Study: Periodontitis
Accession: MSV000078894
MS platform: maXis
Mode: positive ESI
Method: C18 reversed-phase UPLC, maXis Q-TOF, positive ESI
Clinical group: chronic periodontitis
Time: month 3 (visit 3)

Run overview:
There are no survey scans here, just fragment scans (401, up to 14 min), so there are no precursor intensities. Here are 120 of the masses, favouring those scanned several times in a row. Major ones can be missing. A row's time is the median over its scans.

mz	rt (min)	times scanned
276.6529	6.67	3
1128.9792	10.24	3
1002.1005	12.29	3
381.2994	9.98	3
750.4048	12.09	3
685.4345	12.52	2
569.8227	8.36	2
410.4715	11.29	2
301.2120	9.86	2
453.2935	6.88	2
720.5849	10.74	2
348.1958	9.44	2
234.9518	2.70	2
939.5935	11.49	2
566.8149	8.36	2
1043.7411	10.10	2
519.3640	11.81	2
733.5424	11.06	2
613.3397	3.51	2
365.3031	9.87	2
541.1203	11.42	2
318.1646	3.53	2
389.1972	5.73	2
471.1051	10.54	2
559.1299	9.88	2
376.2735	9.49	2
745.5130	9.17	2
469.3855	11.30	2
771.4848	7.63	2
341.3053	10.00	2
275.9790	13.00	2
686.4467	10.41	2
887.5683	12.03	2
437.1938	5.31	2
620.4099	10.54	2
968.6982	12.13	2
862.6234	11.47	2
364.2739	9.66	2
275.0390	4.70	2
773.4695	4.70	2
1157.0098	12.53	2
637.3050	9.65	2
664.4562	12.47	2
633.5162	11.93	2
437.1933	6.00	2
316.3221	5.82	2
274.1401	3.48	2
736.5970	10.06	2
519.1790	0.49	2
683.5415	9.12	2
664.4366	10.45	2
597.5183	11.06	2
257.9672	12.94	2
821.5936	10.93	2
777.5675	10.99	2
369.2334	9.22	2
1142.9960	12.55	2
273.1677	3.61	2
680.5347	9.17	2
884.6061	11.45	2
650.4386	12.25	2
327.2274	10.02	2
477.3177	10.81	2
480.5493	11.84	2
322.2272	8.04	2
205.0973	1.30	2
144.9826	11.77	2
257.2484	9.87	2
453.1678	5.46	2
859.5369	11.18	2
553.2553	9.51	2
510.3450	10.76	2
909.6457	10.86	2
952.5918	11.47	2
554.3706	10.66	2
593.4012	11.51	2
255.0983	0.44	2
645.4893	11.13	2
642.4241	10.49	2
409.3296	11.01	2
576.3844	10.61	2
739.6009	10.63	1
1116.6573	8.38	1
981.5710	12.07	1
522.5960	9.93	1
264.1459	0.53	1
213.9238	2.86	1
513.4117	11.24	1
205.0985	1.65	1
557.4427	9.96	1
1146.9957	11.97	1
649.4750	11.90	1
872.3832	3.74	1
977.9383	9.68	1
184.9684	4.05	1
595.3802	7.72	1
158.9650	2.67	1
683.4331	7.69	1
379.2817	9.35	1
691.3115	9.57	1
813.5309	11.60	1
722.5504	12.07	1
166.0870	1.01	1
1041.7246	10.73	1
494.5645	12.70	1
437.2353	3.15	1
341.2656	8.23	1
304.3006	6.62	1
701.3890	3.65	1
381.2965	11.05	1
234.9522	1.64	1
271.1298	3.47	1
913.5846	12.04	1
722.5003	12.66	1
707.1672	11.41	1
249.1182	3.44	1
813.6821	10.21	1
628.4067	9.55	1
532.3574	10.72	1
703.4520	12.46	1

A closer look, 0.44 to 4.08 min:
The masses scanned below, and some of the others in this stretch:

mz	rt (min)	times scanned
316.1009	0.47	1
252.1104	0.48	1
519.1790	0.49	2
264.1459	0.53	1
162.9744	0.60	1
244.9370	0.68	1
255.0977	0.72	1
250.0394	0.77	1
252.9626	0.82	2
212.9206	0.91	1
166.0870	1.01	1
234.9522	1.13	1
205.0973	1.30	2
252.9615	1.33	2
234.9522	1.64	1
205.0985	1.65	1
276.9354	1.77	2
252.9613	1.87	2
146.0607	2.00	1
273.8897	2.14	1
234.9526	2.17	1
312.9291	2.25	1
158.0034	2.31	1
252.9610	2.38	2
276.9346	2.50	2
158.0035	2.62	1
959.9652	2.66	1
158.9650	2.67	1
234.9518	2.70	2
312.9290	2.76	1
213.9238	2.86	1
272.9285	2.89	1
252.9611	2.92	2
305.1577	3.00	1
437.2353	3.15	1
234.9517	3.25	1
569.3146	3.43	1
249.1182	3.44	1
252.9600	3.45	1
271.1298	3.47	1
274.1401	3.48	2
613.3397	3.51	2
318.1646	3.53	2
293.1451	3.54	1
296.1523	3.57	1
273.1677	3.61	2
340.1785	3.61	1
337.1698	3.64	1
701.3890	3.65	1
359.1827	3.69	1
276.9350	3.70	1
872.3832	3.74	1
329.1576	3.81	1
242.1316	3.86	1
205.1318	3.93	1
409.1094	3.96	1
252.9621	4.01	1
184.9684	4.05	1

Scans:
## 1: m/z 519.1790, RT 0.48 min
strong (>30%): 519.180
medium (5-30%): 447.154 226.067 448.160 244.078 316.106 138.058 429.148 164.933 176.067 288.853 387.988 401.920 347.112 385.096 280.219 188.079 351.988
Tentative composition C19H32N2NaO13+. This scan alone may not settle the call. Confidence 0.72.
Fragment ions: 176.067 C8H11NNaO2+; 447.154 C19H27O12+; 519.180 C19H32N2NaO13+ (precursor)
Candidates for C19H32N2O13 [M+Na]+, with the chance of each: 0.19 beta-MurNAc-(1->4)-GlcpNAc, CC(=O)NC1C(O)OC(CO)C(OC2OC(CO)C(O)C(OC(C)C(=O)O)C2NC(C)=O)C1O; 0.12 (NAG)(NAM)-None, CC(=O)NC1C(OC2C(CO)OC(O)C(NC(C)=O)C2OC(C)C(=O)O)OC(CO)C(O)C1O; 0.03 CC(=O)NC1C(OC(=O)C(C)OC2C(O)C(CO)OC(O)C2NC(C)=O)OC(CO)C(O)C1O; 0.66 something else

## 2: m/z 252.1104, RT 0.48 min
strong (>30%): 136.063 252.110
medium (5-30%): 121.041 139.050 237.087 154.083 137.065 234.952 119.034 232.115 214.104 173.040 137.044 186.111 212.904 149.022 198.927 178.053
C10H14N5O3+; most likely C10H13N5O3 as [M+H]+. No structure assigned. Confidence 0.90.
Fragment ions: 119.034 C5H3N4+; 121.041 C6H5N2O+; 136.063 C5H6N5+; 139.050 C6H7N2O2+; 252.110 C10H14N5O3+ (precursor)
Candidates for C10H13N5O3 [M+H]+, with the chance of each: 0.08 cordycepin, Nc1ncnc2c1ncn2C1OC(CO)CC1O; 0.04 5'-deoxyadenosine, CC1OC(n2cnc3c(N)ncnc32)C(O)C1O; 0.04 Oxetanocin A, Nc1ncnc2c1ncn2C1OC(CO)C1CO; 0.84 something else

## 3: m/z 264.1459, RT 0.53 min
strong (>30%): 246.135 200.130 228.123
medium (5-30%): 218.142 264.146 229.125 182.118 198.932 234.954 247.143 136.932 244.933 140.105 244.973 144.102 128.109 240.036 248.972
Tentative composition C11H22NO6+. This spectrum alone may not be enough to confirm it. Confidence 0.51.
Fragment ions: 144.102 C7H14NO2+; 182.118 C10H16NO2+; 200.130 C10H18NO3+ (CH2O2 + H2O lost); 228.123 C11H18NO4+ (2 H2O lost); 246.135 C11H20NO5+ (H2O lost)

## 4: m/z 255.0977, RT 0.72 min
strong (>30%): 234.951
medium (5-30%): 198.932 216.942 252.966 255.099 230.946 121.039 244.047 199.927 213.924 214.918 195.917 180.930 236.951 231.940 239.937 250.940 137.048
Tentative composition C11H15N2O5+. This spectrum alone may not be enough to confirm it. Some main peaks are unassigned, so the spectrum may be mixed.

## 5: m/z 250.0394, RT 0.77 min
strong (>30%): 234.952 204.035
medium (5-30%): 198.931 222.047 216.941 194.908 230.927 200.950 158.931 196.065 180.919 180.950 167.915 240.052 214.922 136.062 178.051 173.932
Mass differences fit CO to 222.047, CH2O2 to 204.035.

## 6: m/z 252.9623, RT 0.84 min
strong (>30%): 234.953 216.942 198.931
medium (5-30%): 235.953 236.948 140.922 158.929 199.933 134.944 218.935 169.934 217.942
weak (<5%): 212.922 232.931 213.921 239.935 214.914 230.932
Likely inorganic or metal-containing ion. Confidence 0.80.

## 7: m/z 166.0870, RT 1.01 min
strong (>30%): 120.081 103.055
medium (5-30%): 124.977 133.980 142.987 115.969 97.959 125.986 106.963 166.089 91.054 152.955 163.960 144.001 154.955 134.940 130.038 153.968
Mass differences fit CH2O2 to 120.081, C2H5NO2 to 91.054. Tentative formulas, best first: C9H12NO2+, score 0.43. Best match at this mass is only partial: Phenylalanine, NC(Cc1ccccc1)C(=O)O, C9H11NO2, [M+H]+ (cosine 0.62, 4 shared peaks).

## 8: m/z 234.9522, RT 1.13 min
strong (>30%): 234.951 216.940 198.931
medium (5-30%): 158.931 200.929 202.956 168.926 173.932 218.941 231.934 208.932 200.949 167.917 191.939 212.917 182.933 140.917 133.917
Mass differences fit H2O to 216.940, 2 H2O to 198.931.

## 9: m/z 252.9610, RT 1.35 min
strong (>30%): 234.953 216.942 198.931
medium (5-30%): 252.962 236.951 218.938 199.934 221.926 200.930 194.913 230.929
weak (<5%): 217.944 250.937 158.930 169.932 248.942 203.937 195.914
Likely inorganic or metal-containing ion. Confidence 0.80.

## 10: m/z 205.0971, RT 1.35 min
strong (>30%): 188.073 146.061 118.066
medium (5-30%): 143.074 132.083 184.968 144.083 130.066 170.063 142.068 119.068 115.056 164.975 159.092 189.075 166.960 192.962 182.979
The ion is C11H13N2O2+. Confidence 1.00.
Fragment ions: 115.056 C9H7+ (C2H6N2O2 lost); 118.066 C8H8N+ (C3H5NO2 lost); 130.066 C9H8N+ (C2H5NO2 lost); 144.083 C10H10N+ (CH3NO2 lost); 146.061 C9H8NO+ (C2H5NO lost); 159.092 C10H11N2+ (CH2O2 lost); 188.073 C11H10NO2+ (NH3 lost)
Candidates for C11H12N2O2 [M+H]+, with the chance of each: 0.35 Tryptophan, NC(Cc1c[nH]c2ccccc12)C(=O)O; 0.65 something else

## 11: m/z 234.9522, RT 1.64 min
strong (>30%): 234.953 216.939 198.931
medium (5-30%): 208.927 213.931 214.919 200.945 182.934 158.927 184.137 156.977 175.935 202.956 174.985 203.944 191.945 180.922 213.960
Mass differences fit 2 H2O to 198.931, HNCO to 191.945, 3 H2O to 180.922.

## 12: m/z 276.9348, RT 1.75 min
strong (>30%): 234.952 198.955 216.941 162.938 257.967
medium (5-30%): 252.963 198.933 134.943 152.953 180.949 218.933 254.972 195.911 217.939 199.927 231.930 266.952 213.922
Likely inorganic or metal-containing ion. This scan alone may not settle the call. Confidence 0.78.

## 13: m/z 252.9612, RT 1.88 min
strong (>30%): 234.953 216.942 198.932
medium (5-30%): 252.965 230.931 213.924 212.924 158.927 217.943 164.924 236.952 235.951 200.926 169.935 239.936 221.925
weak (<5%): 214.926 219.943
Likely inorganic or metal-containing ion. Confidence 0.80.

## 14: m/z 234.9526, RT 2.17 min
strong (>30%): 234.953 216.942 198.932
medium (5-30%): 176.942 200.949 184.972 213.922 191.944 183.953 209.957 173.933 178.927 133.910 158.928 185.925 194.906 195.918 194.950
Mass differences fit H2O to 216.942, 2 H2O to 198.932.

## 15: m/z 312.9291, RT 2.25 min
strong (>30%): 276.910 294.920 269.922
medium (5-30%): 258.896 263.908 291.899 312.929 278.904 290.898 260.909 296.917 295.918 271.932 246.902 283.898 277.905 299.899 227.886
Mass differences fit H2O to 294.920, 2 H2O to 276.910, HNCO to 269.922, 3 H2O to 258.896.

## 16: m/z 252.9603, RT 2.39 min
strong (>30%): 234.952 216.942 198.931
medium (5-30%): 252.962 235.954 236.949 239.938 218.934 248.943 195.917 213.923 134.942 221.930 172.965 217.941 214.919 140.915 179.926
Likely inorganic or metal-containing ion. Confidence 0.80.

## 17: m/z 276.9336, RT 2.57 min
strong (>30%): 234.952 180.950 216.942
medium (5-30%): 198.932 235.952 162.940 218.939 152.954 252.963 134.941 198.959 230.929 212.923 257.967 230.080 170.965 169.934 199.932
Likely inorganic or metal-containing ion. Confidence 0.80.

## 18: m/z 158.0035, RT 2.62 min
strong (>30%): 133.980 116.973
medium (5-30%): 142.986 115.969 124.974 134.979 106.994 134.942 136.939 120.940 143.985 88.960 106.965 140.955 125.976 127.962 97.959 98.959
Likely inorganic or metal-containing ion. Confidence 0.80.

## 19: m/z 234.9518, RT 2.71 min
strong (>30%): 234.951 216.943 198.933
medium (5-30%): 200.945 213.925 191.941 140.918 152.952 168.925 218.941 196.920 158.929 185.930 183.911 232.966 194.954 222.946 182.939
Mass differences fit H2O to 216.943, 2 H2O to 198.933.

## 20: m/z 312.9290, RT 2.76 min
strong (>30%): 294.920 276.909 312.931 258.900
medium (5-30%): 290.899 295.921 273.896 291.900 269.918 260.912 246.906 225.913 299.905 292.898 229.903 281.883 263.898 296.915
Mass differences fit H2O to 294.920, 2 H2O to 276.909, 3 H2O to 258.900.

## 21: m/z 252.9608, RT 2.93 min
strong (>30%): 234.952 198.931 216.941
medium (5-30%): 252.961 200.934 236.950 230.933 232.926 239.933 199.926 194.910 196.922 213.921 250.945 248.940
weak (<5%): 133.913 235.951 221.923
Likely inorganic or metal-containing ion. This scan alone may not settle the call. Confidence 0.73.

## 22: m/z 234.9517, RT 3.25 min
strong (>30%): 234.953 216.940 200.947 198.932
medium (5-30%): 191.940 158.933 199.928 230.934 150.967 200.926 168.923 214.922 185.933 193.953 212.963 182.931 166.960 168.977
Mass differences fit H2O to 216.940, 2 H2O to 198.932.

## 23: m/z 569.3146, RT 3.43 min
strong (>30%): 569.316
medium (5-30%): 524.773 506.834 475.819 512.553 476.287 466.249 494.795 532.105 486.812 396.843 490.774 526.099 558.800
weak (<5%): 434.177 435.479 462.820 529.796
Tentative composition C24H50NaO13+. Another ion of the same compound would help confirm this.

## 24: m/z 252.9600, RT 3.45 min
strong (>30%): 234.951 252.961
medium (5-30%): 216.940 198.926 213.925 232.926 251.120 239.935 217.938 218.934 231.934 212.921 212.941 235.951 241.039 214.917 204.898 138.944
Mass differences fit H2O to 234.951, 2 H2O to 216.940.

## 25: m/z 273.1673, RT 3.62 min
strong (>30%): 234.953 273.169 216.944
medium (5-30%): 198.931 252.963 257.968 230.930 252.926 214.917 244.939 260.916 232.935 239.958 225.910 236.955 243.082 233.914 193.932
Likely inorganic or metal-containing ion. This scan alone may not settle the call. Confidence 0.76.

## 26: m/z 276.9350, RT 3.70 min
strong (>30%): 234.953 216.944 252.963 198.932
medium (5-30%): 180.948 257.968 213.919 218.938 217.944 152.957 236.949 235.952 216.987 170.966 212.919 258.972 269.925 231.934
Likely inorganic or metal-containing ion. Confidence 0.80.

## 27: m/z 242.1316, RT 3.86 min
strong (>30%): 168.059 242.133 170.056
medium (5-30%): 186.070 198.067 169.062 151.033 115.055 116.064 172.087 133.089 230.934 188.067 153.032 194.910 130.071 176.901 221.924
[M+H]+ of C13H20ClNO, probably threo-Dihydrobupropion, CC(NC(C)(C)C)C(O)c1cccc(Cl)c1. Confidence 0.88. Likely class: Benzene and substituted derivatives.
Fragment ions: 115.055 C9H7+; 168.059 C9H11ClN+ (C4H10O lost); 172.087 C9H15ClN+ (C4H6O lost); 186.070 C9H13ClNO+ from *NC(C)C(O)c1cccc(Cl)c1; 198.067 C10H13ClNO+ (C3H8 lost); 242.133 C13H21ClNO+ (precursor)
Candidates for C13H20ClNO [M+H]+, with the chance of each: 0.88 threo-Dihydrobupropion, CC(NC(C)(C)C)C(O)c1cccc(Cl)c1; 0.12 something else

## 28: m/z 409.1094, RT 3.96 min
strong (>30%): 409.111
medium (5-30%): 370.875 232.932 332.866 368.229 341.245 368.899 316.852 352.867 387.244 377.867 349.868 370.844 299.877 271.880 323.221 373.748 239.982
The ion is C22H18N4NaOS+. Another ion of the same compound would help confirm this.

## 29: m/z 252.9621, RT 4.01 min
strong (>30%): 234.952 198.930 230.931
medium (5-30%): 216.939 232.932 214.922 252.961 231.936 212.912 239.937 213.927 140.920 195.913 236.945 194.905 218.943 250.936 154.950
Mass differences fit H2O to 234.952, 3 H2O to 198.930.

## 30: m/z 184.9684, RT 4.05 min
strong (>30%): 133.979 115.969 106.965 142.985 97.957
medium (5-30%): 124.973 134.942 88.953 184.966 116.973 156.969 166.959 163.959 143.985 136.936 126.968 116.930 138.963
Likely inorganic or metal-containing ion. Confidence 0.80.

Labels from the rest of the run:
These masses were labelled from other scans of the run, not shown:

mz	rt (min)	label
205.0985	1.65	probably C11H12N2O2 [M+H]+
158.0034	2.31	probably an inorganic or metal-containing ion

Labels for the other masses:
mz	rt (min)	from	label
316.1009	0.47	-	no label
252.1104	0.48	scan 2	probably C10H13N5O3 [M+H]+
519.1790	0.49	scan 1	tentatively C19H32N2NaO13+
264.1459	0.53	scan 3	tentatively C11H22NO6+
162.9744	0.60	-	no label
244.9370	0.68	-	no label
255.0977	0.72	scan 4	tentatively C11H15N2O5+ (the spectrum may be mixed)
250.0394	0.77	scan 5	no label
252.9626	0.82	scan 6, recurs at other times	probably an inorganic or metal-containing ion (perhaps background, or a peak's tail)
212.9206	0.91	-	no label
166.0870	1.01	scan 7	no label
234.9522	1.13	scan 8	no label
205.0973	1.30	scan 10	C11H13N2O2+
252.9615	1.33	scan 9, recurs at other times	probably an inorganic or metal-containing ion (perhaps background, or a peak's tail)
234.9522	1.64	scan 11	no label
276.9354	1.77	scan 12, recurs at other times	probably an inorganic or metal-containing ion (perhaps background, or a peak's tail)
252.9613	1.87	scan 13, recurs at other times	probably an inorganic or metal-containing ion (perhaps background, or a peak's tail)
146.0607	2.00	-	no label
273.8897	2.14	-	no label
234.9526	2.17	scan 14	no label
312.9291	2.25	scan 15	no label
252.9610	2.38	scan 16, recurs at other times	probably an inorganic or metal-containing ion (perhaps background, or a peak's tail)
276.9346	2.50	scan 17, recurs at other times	probably an inorganic or metal-containing ion (perhaps background, or a peak's tail)
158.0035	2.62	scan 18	probably an inorganic or metal-containing ion
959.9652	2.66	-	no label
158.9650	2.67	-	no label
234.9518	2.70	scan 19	no label
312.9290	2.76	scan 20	no label
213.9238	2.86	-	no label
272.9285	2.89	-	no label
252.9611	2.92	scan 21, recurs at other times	probably an inorganic or metal-containing ion (perhaps background, or a peak's tail)
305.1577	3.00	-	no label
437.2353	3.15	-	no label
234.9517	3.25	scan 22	no label
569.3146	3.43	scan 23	tentatively C24H50NaO13+
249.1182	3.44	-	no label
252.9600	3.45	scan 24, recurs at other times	no label (perhaps background, or a peak's tail)
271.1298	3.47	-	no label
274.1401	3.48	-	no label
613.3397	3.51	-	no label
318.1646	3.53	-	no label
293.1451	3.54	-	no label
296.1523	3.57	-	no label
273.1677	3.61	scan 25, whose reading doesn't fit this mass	no label
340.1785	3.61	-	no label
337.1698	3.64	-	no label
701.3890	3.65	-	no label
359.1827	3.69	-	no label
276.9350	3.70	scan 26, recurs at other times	probably an inorganic or metal-containing ion (perhaps background, or a peak's tail)
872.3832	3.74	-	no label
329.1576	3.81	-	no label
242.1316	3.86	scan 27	likely threo-Dihydrobupropion, C13H20ClNO [M+H]+
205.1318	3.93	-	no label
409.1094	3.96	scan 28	probably C22H18N4NaOS+
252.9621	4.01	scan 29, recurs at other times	no label (perhaps background, or a peak's tail)
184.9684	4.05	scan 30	probably an inorganic or metal-containing ion